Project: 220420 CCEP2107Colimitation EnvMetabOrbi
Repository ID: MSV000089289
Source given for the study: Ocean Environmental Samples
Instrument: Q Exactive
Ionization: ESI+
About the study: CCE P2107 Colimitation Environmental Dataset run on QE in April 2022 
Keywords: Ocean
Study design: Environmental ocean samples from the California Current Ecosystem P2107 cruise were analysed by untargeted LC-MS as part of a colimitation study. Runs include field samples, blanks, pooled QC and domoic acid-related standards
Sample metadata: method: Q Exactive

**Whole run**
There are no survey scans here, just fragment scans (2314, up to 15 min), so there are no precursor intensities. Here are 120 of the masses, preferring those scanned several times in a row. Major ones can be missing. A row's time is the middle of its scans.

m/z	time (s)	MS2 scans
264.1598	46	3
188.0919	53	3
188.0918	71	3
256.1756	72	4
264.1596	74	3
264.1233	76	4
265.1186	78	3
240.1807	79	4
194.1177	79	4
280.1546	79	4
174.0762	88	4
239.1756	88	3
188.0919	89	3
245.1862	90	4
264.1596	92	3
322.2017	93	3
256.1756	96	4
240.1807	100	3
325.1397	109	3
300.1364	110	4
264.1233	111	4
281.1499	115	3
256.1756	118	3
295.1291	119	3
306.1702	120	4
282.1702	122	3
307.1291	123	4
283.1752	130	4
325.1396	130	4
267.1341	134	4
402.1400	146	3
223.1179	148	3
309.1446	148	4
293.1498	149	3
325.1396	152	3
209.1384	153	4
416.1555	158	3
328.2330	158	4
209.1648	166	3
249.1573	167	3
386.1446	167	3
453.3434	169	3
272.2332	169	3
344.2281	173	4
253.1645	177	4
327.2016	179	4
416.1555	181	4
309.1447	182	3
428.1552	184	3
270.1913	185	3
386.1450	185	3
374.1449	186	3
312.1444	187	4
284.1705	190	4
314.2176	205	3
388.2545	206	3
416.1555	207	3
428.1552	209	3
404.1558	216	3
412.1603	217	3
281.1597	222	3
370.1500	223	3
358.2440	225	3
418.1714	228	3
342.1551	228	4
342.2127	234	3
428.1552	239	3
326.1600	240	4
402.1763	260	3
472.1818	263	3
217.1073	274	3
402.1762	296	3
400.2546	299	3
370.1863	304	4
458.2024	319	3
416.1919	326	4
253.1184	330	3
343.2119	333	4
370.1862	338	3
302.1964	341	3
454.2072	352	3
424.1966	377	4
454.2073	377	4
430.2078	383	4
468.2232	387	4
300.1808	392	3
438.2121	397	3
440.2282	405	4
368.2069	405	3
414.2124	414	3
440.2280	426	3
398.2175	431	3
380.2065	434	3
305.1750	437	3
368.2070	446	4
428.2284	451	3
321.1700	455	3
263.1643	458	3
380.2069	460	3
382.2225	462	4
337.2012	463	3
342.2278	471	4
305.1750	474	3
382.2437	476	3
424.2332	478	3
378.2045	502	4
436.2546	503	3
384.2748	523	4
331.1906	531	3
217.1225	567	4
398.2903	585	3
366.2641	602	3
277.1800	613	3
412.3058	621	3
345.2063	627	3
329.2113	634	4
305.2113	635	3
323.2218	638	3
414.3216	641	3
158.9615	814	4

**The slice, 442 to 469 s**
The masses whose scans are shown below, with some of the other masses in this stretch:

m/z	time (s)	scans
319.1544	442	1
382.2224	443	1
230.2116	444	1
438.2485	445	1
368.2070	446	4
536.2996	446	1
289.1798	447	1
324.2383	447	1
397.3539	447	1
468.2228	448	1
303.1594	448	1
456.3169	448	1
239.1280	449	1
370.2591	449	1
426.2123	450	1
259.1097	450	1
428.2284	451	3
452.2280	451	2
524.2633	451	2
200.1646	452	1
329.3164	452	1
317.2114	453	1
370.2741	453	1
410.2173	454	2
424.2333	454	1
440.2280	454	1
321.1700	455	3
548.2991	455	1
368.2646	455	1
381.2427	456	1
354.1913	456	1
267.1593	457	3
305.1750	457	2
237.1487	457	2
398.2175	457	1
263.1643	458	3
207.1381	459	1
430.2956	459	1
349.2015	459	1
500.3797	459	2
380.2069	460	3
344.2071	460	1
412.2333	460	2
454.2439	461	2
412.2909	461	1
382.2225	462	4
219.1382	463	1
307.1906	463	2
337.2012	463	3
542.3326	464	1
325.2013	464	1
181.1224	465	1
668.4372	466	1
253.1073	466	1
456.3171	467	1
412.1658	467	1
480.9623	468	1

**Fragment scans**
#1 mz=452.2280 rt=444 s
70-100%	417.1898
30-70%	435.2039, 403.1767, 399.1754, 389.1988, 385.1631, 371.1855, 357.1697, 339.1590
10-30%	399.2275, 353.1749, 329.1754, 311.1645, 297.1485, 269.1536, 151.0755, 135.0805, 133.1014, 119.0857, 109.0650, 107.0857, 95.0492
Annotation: Ion C23H34NO8+, likely [M+NH4]+ of C23H30O8; structure open.
Annotated peaks:
- 95.0492 = C6H7O+
- 107.0857 = C8H11+
- 109.0650 = C7H9O+
- 119.0857 = C9H11+
- 133.1014 = C10H13+
- 135.0805 = C9H11O+
- 151.0755 = C9H11O2+
- 269.1536 = C18H21O2+
- 311.1645 = C20H23O3+
- 329.1754 = C20H25O4+
- 339.1590 = C21H23O4+
- 353.1749 = C22H25O4+
- 357.1697 = C21H25O5+
- 371.1855 = C22H27O5+
- 403.1767 = C22H27O7+

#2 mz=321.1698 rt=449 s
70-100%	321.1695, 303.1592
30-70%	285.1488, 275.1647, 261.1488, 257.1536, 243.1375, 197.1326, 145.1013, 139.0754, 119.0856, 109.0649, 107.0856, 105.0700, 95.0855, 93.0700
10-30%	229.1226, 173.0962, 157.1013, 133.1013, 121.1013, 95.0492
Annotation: Ion C18H25O5+, likely [M+H]+ of C18H24O5; structure open.
Annotated peaks:
- 93.0700 = C7H9+
- 95.0492 = C6H7O+
- 95.0855 = C7H11+
- 105.0700 = C8H9+
- 107.0856 = C8H11+
- 109.0649 = C7H9O+
- 119.0856 = C9H11+
- 121.1013 = C9H13+
- 133.1013 = C10H13+
- 139.0754 = C8H11O2+
- 145.1013 = C11H13+
- 157.1013 = C12H13+
- 173.0962 = C12H13O+
- 197.1326 = C15H17+
- 229.1226 = C15H17O2+
- 243.1375 = C16H19O2+
- 257.1536 = C17H21O2+
- 261.1488 = C16H21O3+
- 275.1647 = C17H23O3+
- 285.1488 = C18H21O3+
- 303.1592 = C18H23O4+
- 321.1695 = C18H25O5+ precursor

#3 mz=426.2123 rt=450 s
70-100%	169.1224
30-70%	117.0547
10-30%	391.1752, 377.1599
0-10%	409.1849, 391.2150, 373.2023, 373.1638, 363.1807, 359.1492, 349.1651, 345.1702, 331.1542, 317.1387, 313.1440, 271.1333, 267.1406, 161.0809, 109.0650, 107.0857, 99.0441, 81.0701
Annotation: Ion C21H32NO8+, likely [M+NH4]+ of C21H28O8; structure open.
Annotated peaks:
- 81.0701 = C6H9+
- 99.0441 = C5H7O2+
- 107.0857 = C8H11+
- 109.0650 = C7H9O+
- 117.0547 = C5H9O3+
- 161.0809 = C7H13O4+
- 169.1224 = C10H17O2+
- 313.1440 = C19H21O4+
- 317.1387 = C18H21O5+
- 331.1542 = C19H23O5+
- 345.1702 = C20H25O5+
- 349.1651 = C19H25O6+
- 359.1492 = C20H23O6+
- 363.1807 = C20H27O6+
- 377.1599 = C20H25O7+
- 391.1752 = C21H27O7+
- 409.1849 = C21H29O8+

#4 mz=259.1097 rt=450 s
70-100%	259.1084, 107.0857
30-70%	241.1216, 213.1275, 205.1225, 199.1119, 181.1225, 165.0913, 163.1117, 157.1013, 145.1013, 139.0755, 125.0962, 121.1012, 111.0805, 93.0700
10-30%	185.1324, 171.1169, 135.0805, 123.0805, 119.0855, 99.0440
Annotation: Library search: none. Tentative formulas, best first: C12H20O4P+, score 0.16; C14H20KO2+, score 0.11. By mass alone: 171.1169 C13H15+, 165.0913 C10H13O2+, 163.1117 C11H15O+, 157.1013 C12H13+, 145.1013 C11H13+, 139.0755 C8H11O2+, 135.0805 C9H11O+, 125.0962 C8H13O+, 123.0805 C8H11O+, 121.1012 C9H13+, 119.0855 C9H11+, 111.0805 C7H11O+, 107.0857 C8H11+, 99.0440 C5H7O2+, 93.0700 C7H9+.

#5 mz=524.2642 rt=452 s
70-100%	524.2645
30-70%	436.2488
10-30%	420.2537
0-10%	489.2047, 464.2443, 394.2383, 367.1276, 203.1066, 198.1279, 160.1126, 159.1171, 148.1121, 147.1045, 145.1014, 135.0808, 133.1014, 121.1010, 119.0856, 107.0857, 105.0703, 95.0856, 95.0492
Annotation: Tentative composition C30H38NO7+.
Annotated peaks:
- 95.0492 = C6H7O+
- 107.0857 = C8H11+
- 119.0856 = C9H11+
- 148.1121 = C10H14N+
- 198.1279 = C14H16N+
- 394.2383 = C25H32NO3+
- 420.2537 = C27H34NO3+
- 436.2488 = C27H34NO4+
- 464.2443 = C28H34NO5+
- 524.2645 = C30H38NO7+ precursor

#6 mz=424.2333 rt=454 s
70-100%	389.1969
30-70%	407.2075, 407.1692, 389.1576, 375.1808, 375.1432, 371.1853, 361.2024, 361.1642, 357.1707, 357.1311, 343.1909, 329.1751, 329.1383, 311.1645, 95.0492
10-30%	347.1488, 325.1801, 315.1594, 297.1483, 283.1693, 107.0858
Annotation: Ion C22H34NO7+, likely [M+NH4]+ of C22H30O7; structure open.
Annotated peaks:
- 95.0492 = C6H7O+
- 107.0858 = C8H11+
- 283.1693 = C19H23O2+
- 297.1483 = C19H21O3+
- 311.1645 = C20H23O3+
- 315.1594 = C19H23O4+
- 325.1801 = C21H25O3+
- 329.1383 = C19H21O5+
- 329.1751 = C20H25O4+
- 343.1909 = C21H27O4+
- 347.1488 = C19H23O6+
- 357.1707 = C21H25O5+
- 361.1642 = C20H25O6+
- 361.2024 = C21H29O5+
- 371.1853 = C22H27O5+
- 375.1808 = C21H27O6+
- 389.1969 = C22H29O6+
- 407.2075 = C22H31O7+

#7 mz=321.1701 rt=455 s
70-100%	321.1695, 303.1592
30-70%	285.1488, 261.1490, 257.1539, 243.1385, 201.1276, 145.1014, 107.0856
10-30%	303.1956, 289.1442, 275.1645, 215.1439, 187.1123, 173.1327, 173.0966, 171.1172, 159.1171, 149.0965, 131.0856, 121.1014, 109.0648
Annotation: Ion formula C18H25O5+; adduct and structure open.
Annotated peaks:
- 107.0856 = C8H11+
- 109.0648 = C7H9O+
- 121.1014 = C9H13+
- 131.0856 = C10H11+
- 145.1014 = C11H13+
- 149.0965 = C10H13O+
- 159.1171 = C12H15+
- 171.1172 = C13H15+
- 173.0966 = C12H13O+
- 173.1327 = C13H17+
- 187.1123 = C13H15O+
- 201.1276 = C14H17O+
- 215.1439 = C15H19O+
- 243.1385 = C16H19O2+
- 257.1539 = C17H21O2+
- 261.1490 = C16H21O3+
- 275.1645 = C17H23O3+
- 285.1488 = C18H21O3+
- 289.1442 = C17H21O4+
- 303.1592 = C18H23O4+
- 321.1695 = C18H25O5+ precursor

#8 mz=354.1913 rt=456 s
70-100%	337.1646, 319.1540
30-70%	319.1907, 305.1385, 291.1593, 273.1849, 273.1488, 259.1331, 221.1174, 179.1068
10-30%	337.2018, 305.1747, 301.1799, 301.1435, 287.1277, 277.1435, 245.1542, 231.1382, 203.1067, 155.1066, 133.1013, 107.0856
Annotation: Ion C18H28NO6+, likely [M+NH4]+ of C18H24O6; structure open.
Annotated peaks:
- 107.0856 = C8H11+
- 133.1013 = C10H13+
- 155.1066 = C9H15O2+
- 179.1068 = C11H15O2+
- 203.1067 = C13H15O2+
- 221.1174 = C13H17O3+
- 231.1382 = C15H19O2+
- 245.1542 = C16H21O2+
- 259.1331 = C16H19O3+
- 273.1488 = C17H21O3+
- 277.1435 = C16H21O4+
- 287.1277 = C17H19O4+
- 291.1593 = C17H23O4+
- 301.1435 = C18H21O4+
- 305.1385 = C17H21O5+
- 319.1540 = C18H23O5+
- 337.1646 = C18H25O6+

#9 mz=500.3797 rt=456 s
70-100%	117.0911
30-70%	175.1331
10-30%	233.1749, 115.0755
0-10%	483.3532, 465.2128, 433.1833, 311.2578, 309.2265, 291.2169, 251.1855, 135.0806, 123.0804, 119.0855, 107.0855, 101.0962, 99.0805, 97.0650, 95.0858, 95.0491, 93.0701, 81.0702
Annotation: [M+NH4]+ of C24H50O9, probably PPG (8), CC(O)COC(C)COC(C)COC(C)COC(C)COC(C)COC(C)COC(C)CO. Likely class: Organooxygen compounds.
Annotated peaks:
- 99.0805 = C6H11O+
- 115.0755 = C6H11O2+
- 117.0911 = C6H13O2+
- 175.1331 = C9H19O3+
- 233.1749 = C12H25O4+
- 483.3532 = C24H51O9+
Chance of each structure for C24H50O9 [M+NH4]+:
- PPG (8), CC(O)COC(C)COC(C)COC(C)COC(C)COC(C)COC(C)COC(C)CO, p=0.75
- OCCCOCCCOCCCOCCCOCCCOCCCOCCCOCCCO, p=0.05
- CC(O)COC(C)COC(C)COC(C)COCC(C)OCC(C)OCC(C)OCC(C)O, p=0.04
- not listed, p=0.16

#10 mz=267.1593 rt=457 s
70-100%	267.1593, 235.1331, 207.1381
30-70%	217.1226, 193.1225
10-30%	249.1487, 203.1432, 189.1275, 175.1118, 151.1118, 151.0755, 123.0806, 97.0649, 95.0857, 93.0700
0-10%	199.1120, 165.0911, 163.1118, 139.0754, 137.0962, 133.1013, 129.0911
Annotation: Ion formula C15H23O4+; adduct and structure open.
Annotated peaks:
- 93.0700 = C7H9+
- 95.0857 = C7H11+
- 97.0649 = C6H9O+
- 123.0806 = C8H11O+
- 129.0911 = C7H13O2+
- 133.1013 = C10H13+
- 137.0962 = C9H13O+
- 139.0754 = C8H11O2+
- 151.0755 = C9H11O2+
- 151.1118 = C10H15O+
- 163.1118 = C11H15O+
- 165.0911 = C10H13O2+
- 175.1118 = C12H15O+
- 189.1275 = C13H17O+
- 193.1225 = C12H17O2+
- 199.1120 = C14H15O+
- 203.1432 = C14H19O+
- 207.1381 = C13H19O2+
- 217.1226 = C14H17O2+
- 235.1331 = C14H19O3+
- 249.1487 = C15H21O3+
- 267.1593 = C15H23O4+ precursor

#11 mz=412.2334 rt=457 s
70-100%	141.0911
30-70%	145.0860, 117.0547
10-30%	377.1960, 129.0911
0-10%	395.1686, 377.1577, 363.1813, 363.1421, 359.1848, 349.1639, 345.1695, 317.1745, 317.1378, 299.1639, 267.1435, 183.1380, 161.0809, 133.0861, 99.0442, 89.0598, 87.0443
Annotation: Ion C21H34NO7+, likely [M+NH4]+ of C21H30O7; structure open.
Annotated peaks:
- 87.0443 = C4H7O2+
- 89.0598 = C4H9O2+
- 99.0442 = C5H7O2+
- 117.0547 = C5H9O3+
- 129.0911 = C7H13O2+
- 133.0861 = C6H13O3+
- 141.0911 = C8H13O2+
- 145.0860 = C7H13O3+
- 161.0809 = C7H13O4+
- 183.1380 = C11H19O2+
- 267.1435 = C11H23O7+
- 299.1639 = C19H23O3+
- 317.1378 = C18H21O5+
- 317.1745 = C19H25O4+
- 345.1695 = C20H25O5+
- 349.1639 = C19H25O6+
- 359.1848 = C21H27O5+
- 363.1813 = C20H27O6+
- 377.1960 = C21H29O6+

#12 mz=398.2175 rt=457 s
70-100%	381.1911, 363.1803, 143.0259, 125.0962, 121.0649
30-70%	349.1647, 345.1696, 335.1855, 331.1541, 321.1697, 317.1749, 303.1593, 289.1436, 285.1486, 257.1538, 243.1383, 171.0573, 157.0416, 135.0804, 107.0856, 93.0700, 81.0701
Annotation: Ion formula C20H32NO7+; adduct and structure open.
Annotated peaks:
- 81.0701 = C6H9+
- 93.0700 = C7H9+
- 107.0856 = C8H11+
- 121.0649 = C8H9O+
- 125.0962 = C8H13O+
- 135.0804 = C9H11O+
- 257.1538 = C17H21O2+
- 285.1486 = C18H21O3+
- 289.1436 = C17H21O4+
- 303.1593 = C18H23O4+
- 317.1749 = C19H25O4+
- 321.1697 = C18H25O5+
- 331.1541 = C19H23O5+
- 335.1855 = C19H27O5+
- 345.1696 = C20H25O5+
- 349.1647 = C19H25O6+
- 363.1803 = C20H27O6+
- 381.1911 = C20H29O7+

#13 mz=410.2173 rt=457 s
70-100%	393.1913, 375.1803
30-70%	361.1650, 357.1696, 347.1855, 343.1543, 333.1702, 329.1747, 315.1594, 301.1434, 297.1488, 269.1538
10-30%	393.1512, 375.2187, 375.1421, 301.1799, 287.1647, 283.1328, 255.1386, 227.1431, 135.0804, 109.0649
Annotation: Ion C21H32NO7+, likely [M+NH4]+ of C21H28O7; structure open.
Annotated peaks:
- 109.0649 = C7H9O+
- 135.0804 = C9H11O+
- 227.1431 = C16H19O+
- 269.1538 = C18H21O2+
- 283.1328 = C18H19O3+
- 287.1647 = C18H23O3+
- 297.1488 = C19H21O3+
- 301.1434 = C18H21O4+
- 301.1799 = C19H25O3+
- 315.1594 = C19H23O4+
- 329.1747 = C20H25O4+
- 333.1702 = C19H25O5+
- 343.1543 = C20H23O5+
- 347.1855 = C20H27O5+
- 357.1696 = C21H25O5+
- 361.1650 = C20H25O6+
- 375.1803 = C21H27O6+
- 393.1913 = C21H29O7+

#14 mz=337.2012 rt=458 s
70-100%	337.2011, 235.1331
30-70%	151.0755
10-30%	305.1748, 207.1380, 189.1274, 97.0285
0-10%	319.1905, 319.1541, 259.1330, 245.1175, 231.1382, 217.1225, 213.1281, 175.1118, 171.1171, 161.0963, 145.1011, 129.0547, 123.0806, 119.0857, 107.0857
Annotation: Ion formula C19H29O5+; adduct and structure open.
Annotated peaks:
- 97.0285 = C5H5O2+
- 107.0857 = C8H11+
- 119.0857 = C9H11+
- 123.0806 = C8H11O+
- 129.0547 = C6H9O3+
- 145.1011 = C11H13+
- 151.0755 = C9H11O2+
- 161.0963 = C11H13O+
- 171.1171 = C13H15+
- 175.1118 = C12H15O+
- 189.1274 = C13H17O+
- 207.1380 = C13H19O2+
- 217.1225 = C14H17O2+
- 231.1382 = C15H19O2+
- 235.1331 = C14H19O3+
- 259.1330 = C16H19O3+
- 305.1748 = C18H25O4+
- 319.1905 = C19H27O4+
- 337.2011 = C19H29O5+ precursor

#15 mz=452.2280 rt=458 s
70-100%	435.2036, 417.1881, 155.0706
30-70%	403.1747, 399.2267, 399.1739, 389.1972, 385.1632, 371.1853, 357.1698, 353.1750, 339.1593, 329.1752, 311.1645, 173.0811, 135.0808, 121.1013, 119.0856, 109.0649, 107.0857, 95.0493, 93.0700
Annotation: Ion formula C23H34NO8+; adduct and structure open.
Annotated peaks:
- 93.0700 = C7H9+
- 95.0493 = C6H7O+
- 107.0857 = C8H11+
- 109.0649 = C7H9O+
- 119.0856 = C9H11+
- 121.1013 = C9H13+
- 135.0808 = C9H11O+
- 155.0706 = C8H11O3+
- 173.0811 = C8H13O4+
- 311.1645 = C20H23O3+
- 329.1752 = C20H25O4+
- 339.1593 = C21H23O4+
- 353.1750 = C22H25O4+
- 357.1698 = C21H25O5+
- 371.1853 = C22H27O5+
- 389.1972 = C22H29O6+
- 399.2267 = C20H33NO7+•
- 403.1747 = C22H27O7+

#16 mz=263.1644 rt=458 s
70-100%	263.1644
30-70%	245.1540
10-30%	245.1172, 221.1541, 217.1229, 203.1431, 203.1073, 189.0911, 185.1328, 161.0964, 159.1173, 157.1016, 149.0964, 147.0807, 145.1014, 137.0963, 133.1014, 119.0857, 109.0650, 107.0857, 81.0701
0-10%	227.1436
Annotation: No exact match. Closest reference: Damsin, C=C1C(=O)OC2C1CCC(C)C1CCC(=O)C12C ([M+H]+ 249.1485), shifted by +14.0157 (+CH2). That gives C16H22O3 ([M+H]+). The link is tentative.
Annotated peaks:
- 81.0701 = C6H9+
- 107.0857 = C8H11+
- 109.0650 = C7H9O+
- 119.0857 = C9H11+
- 133.1014 = C10H13+
- 137.0963 = C9H13O+
- 145.1014 = C11H13+
- 147.0807 = C10H11O+
- 149.0964 = C10H13O+
- 157.1016 = C12H13+
- 159.1173 = C12H15+
- 161.0964 = C11H13O+
- 185.1328 = C14H17+
- 189.0911 = C12H13O2+
- 203.1073 = C13H15O2+
- 203.1431 = C14H19O+
- 227.1436 = C16H19O+
- 245.1540 = C16H21O2+
- 263.1644 = C16H23O3+ precursor

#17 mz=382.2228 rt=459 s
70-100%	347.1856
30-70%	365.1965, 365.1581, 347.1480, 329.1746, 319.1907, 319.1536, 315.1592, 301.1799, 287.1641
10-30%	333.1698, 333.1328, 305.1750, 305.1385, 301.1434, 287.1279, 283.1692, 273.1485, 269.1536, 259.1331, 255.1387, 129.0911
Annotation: Ion C20H32NO6+, likely [M+NH4]+ of C20H28O6; structure open.
Annotated peaks:
- 129.0911 = C7H13O2+
- 255.1387 = C17H19O2+
- 269.1536 = C18H21O2+
- 273.1485 = C17H21O3+
- 283.1692 = C19H23O2+
- 287.1279 = C17H19O4+
- 287.1641 = C18H23O3+
- 301.1434 = C18H21O4+
- 301.1799 = C19H25O3+
- 305.1385 = C17H21O5+
- 305.1750 = C18H25O4+
- 315.1592 = C19H23O4+
- 319.1536 = C18H23O5+
- 319.1907 = C19H27O4+
- 329.1746 = C20H25O4+
- 333.1698 = C19H25O5+
- 347.1856 = C20H27O5+
- 365.1965 = C20H29O6+

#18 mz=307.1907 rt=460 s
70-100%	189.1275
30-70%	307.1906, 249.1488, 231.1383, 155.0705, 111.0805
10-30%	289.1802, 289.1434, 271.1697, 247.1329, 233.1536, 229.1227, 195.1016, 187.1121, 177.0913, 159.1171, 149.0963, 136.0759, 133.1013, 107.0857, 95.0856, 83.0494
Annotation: Ion formula C18H27O4+; adduct and structure open.
Annotated peaks:
- 83.0494 = C5H7O+
- 95.0856 = C7H11+
- 107.0857 = C8H11+
- 111.0805 = C7H11O+
- 133.1013 = C10H13+
- 149.0963 = C10H13O+
- 155.0705 = C8H11O3+
- 159.1171 = C12H15+
- 177.0913 = C11H13O2+
- 187.1121 = C13H15O+
- 189.1275 = C13H17O+
- 195.1016 = C11H15O3+
- 229.1227 = C15H17O2+
- 231.1383 = C15H19O2+
- 233.1536 = C15H21O2+
- 247.1329 = C15H19O3+
- 249.1488 = C15H21O3+
- 271.1697 = C18H23O2+
- 289.1802 = C18H25O3+
- 307.1906 = C18H27O4+ precursor

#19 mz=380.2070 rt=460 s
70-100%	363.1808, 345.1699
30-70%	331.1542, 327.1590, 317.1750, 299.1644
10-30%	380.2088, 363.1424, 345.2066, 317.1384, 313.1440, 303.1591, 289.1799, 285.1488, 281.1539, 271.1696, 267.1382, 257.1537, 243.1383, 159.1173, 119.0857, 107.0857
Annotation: Ion C20H30NO6+, likely [M+NH4]+ of C20H26O6; structure open.
Annotated peaks:
- 107.0857 = C8H11+
- 119.0857 = C9H11+
- 159.1173 = C12H15+
- 243.1383 = C16H19O2+
- 257.1537 = C17H21O2+
- 267.1382 = C18H19O2+
- 271.1696 = C18H23O2+
- 281.1539 = C19H21O2+
- 285.1488 = C18H21O3+
- 289.1799 = C18H25O3+
- 299.1644 = C19H23O3+
- 303.1591 = C18H23O4+
- 313.1440 = C19H21O4+
- 317.1384 = C18H21O5+
- 317.1750 = C19H25O4+
- 327.1590 = C20H23O4+
- 331.1542 = C19H23O5+
- 345.1699 = C20H25O5+
- 363.1808 = C20H27O6+
- 380.2088 = C20H30NO6+ precursor

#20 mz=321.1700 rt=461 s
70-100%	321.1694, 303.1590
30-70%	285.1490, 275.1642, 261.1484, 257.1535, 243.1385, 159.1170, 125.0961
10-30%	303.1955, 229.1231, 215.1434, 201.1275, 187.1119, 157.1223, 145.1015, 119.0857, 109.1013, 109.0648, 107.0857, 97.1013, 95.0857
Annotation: Ion formula C18H25O5+; adduct and structure open.
Annotated peaks:
- 95.0857 = C7H11+
- 97.1013 = C7H13+
- 107.0857 = C8H11+
- 109.0648 = C7H9O+
- 109.1013 = C8H13+
- 119.0857 = C9H11+
- 125.0961 = C8H13O+
- 145.1015 = C11H13+
- 157.1223 = C9H17O2+
- 159.1170 = C12H15+
- 187.1119 = C13H15O+
- 201.1275 = C14H17O+
- 215.1434 = C15H19O+
- 229.1231 = C15H17O2+
- 243.1385 = C16H19O2+
- 257.1535 = C17H21O2+
- 261.1484 = C16H21O3+
- 275.1642 = C17H23O3+
- 285.1490 = C18H21O3+
- 303.1590 = C18H23O4+
- 321.1694 = C18H25O5+ precursor

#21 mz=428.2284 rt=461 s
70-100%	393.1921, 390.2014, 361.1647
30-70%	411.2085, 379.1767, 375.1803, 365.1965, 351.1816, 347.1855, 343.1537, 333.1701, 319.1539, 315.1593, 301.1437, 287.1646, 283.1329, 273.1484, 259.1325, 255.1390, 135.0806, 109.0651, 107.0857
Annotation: Ion C21H34NO8+, likely [M+NH4]+ of C21H30O8; structure open.
Annotated peaks:
- 107.0857 = C8H11+
- 109.0651 = C7H9O+
- 135.0806 = C9H11O+
- 283.1329 = C18H19O3+
- 287.1646 = C18H23O3+
- 301.1437 = C18H21O4+
- 315.1593 = C19H23O4+
- 319.1539 = C18H23O5+
- 333.1701 = C19H25O5+
- 343.1537 = C20H23O5+
- 347.1855 = C20H27O5+
- 351.1816 = C19H27O6+
- 361.1647 = C20H25O6+
- 365.1965 = C20H29O6+
- 375.1803 = C21H27O6+
- 393.1921 = C21H29O7+

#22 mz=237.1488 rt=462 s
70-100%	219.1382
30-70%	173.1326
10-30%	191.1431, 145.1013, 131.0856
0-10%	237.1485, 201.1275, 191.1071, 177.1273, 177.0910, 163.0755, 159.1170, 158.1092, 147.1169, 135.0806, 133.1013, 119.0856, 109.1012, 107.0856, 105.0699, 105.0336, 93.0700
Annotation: Ion C14H21O3+, likely [M+H]+ of C14H20O3; structure open.
Annotated peaks:
- 105.0336 = C7H5O+
- 119.0856 = C9H11+
- 131.0856 = C10H11+
- 145.1013 = C11H13+
- 163.0755 = C10H11O2+
- 173.1326 = C13H17+
- 191.1431 = C13H19O+
- 219.1382 = C14H19O2+
- 237.1485 = C14H21O3+ precursor

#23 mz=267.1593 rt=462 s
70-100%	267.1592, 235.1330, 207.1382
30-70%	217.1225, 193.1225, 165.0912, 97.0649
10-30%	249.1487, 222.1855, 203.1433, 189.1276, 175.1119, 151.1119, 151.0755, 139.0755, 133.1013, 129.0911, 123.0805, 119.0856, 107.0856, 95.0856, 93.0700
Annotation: Ion formula C15H23O4+; adduct and structure open.
Annotated peaks:
- 93.0700 = C7H9+
- 95.0856 = C7H11+
- 97.0649 = C6H9O+
- 107.0856 = C8H11+
- 119.0856 = C9H11+
- 123.0805 = C8H11O+
- 129.0911 = C7H13O2+
- 133.1013 = C10H13+
- 139.0755 = C8H11O2+
- 151.0755 = C9H11O2+
- 151.1119 = C10H15O+
- 165.0912 = C10H13O2+
- 175.1119 = C12H15O+
- 189.1276 = C13H17O+
- 193.1225 = C12H17O2+
- 203.1433 = C14H19O+
- 207.1382 = C13H19O2+
- 217.1225 = C14H17O2+
- 235.1330 = C14H19O3+
- 249.1487 = C15H21O3+
- 267.1592 = C15H23O4+ precursor

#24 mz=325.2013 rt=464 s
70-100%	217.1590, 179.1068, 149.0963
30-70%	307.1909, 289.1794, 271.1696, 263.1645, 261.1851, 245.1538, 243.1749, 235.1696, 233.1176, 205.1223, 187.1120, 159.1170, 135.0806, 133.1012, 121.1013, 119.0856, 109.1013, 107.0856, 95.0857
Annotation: Ion formula C18H29O5+; adduct and structure open.
Annotated peaks:
- 95.0857 = C7H11+
- 107.0856 = C8H11+
- 109.1013 = C8H13+
- 119.0856 = C9H11+
- 121.1013 = C9H13+
- 133.1012 = C10H13+
- 135.0806 = C9H11O+
- 149.0963 = C10H13O+
- 159.1170 = C12H15+
- 179.1068 = C11H15O2+
- 205.1223 = C13H17O2+
- 217.1590 = C15H21O+
- 235.1696 = C15H23O2+
- 243.1749 = C17H23O+
- 245.1538 = C16H21O2+
- 261.1851 = C17H25O2+
- 263.1645 = C16H23O3+
- 271.1696 = C18H23O2+
- 289.1794 = C18H25O3+
- 307.1909 = C18H27O4+

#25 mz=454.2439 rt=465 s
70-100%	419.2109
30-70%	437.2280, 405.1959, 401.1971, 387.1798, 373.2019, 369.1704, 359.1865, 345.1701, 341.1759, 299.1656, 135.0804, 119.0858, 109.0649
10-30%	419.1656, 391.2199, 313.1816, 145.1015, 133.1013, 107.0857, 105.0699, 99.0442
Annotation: Ion formula C23H36NO8+; adduct and structure open. Likely class: Prenol lipids.
Annotated peaks:
- 99.0442 = C5H7O2+
- 105.0699 = C8H9+
- 107.0857 = C8H11+
- 109.0649 = C7H9O+
- 119.0858 = C9H11+
- 133.1013 = C10H13+
- 135.0804 = C9H11O+
- 145.1015 = C11H13+
- 341.1759 = C21H25O4+
- 345.1701 = C20H25O5+
- 359.1865 = C21H27O5+
- 369.1704 = C22H25O5+
- 373.2019 = C22H29O5+
- 387.1798 = C22H27O6+
- 401.1971 = C23H29O6+

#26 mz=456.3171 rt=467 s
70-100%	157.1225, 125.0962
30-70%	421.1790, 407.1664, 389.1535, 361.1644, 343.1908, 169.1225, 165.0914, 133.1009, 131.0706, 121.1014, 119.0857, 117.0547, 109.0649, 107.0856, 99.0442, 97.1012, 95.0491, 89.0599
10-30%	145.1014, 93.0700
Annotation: Ion C21H46NO9+, likely [M+NH4]+ of C21H42O9; structure open. Likely class: Fatty Acyls. This scan alone may not settle the call.
Annotated peaks:
- 89.0599 = C4H9O2+
- 93.0700 = C7H9+
- 95.0491 = C6H7O+
- 97.1012 = C7H13+
- 99.0442 = C5H7O2+
- 107.0856 = C8H11+
- 109.0649 = C7H9O+
- 117.0547 = C5H9O3+
- 119.0857 = C9H11+
- 121.1014 = C9H13+
- 125.0962 = C8H13O+
- 131.0706 = C6H11O3+
- 133.1009 = C10H13+
- 145.1014 = C11H13+
- 157.1225 = C9H17O2+
- 165.0914 = C10H13O2+
- 169.1225 = C10H17O2+

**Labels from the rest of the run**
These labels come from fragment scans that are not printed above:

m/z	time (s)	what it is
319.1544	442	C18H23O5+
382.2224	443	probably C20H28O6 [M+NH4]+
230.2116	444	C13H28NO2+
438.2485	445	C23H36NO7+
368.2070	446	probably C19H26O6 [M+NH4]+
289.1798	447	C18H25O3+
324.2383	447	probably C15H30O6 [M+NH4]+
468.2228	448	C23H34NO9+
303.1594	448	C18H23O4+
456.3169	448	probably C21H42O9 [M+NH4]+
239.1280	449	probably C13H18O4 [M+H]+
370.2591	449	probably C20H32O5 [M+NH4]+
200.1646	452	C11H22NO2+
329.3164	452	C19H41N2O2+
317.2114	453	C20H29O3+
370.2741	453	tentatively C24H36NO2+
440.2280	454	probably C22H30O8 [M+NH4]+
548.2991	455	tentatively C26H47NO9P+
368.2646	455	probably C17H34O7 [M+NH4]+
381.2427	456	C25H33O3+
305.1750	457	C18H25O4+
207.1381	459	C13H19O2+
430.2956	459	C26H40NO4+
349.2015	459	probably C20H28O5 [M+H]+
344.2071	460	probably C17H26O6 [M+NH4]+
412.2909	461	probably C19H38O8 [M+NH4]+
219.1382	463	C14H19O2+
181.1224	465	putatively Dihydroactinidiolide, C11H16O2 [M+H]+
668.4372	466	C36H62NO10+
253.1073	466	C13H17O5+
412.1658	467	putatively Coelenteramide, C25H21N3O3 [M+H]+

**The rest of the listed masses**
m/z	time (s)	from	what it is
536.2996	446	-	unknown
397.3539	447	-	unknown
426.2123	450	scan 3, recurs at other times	probably C21H28O8 [M+NH4]+ (perhaps background, or a peak's tail)
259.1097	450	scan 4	unknown
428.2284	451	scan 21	probably C21H30O8 [M+NH4]+
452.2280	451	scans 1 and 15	probably C23H30O8 [M+NH4]+
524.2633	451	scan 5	tentatively C30H38NO7+
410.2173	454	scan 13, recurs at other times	probably C21H28O7 [M+NH4]+ (perhaps background, or a peak's tail)
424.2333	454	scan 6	probably C22H30O7 [M+NH4]+
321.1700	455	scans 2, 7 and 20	probably C18H24O5 [M+H]+
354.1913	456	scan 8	probably C18H24O6 [M+NH4]+
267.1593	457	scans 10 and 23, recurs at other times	C15H23O4+ (perhaps background, or a peak's tail)
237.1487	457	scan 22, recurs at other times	probably C14H20O3 [M+H]+ (perhaps background, or a peak's tail)
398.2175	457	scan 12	C20H32NO7+
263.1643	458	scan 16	probably C16H22O3 [M+H]+
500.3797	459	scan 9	likely PPG (8), C24H50O9 [M+NH4]+, usually a lab contaminant
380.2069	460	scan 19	probably C20H26O6 [M+NH4]+
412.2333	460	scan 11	probably C21H30O7 [M+NH4]+
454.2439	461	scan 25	C23H36NO8+
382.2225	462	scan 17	probably C20H28O6 [M+NH4]+
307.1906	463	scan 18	C18H27O4+
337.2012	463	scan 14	C19H29O5+
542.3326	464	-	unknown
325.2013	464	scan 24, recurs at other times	C18H29O5+ (perhaps background, or a peak's tail)
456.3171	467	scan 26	probably C21H42O9 [M+NH4]+
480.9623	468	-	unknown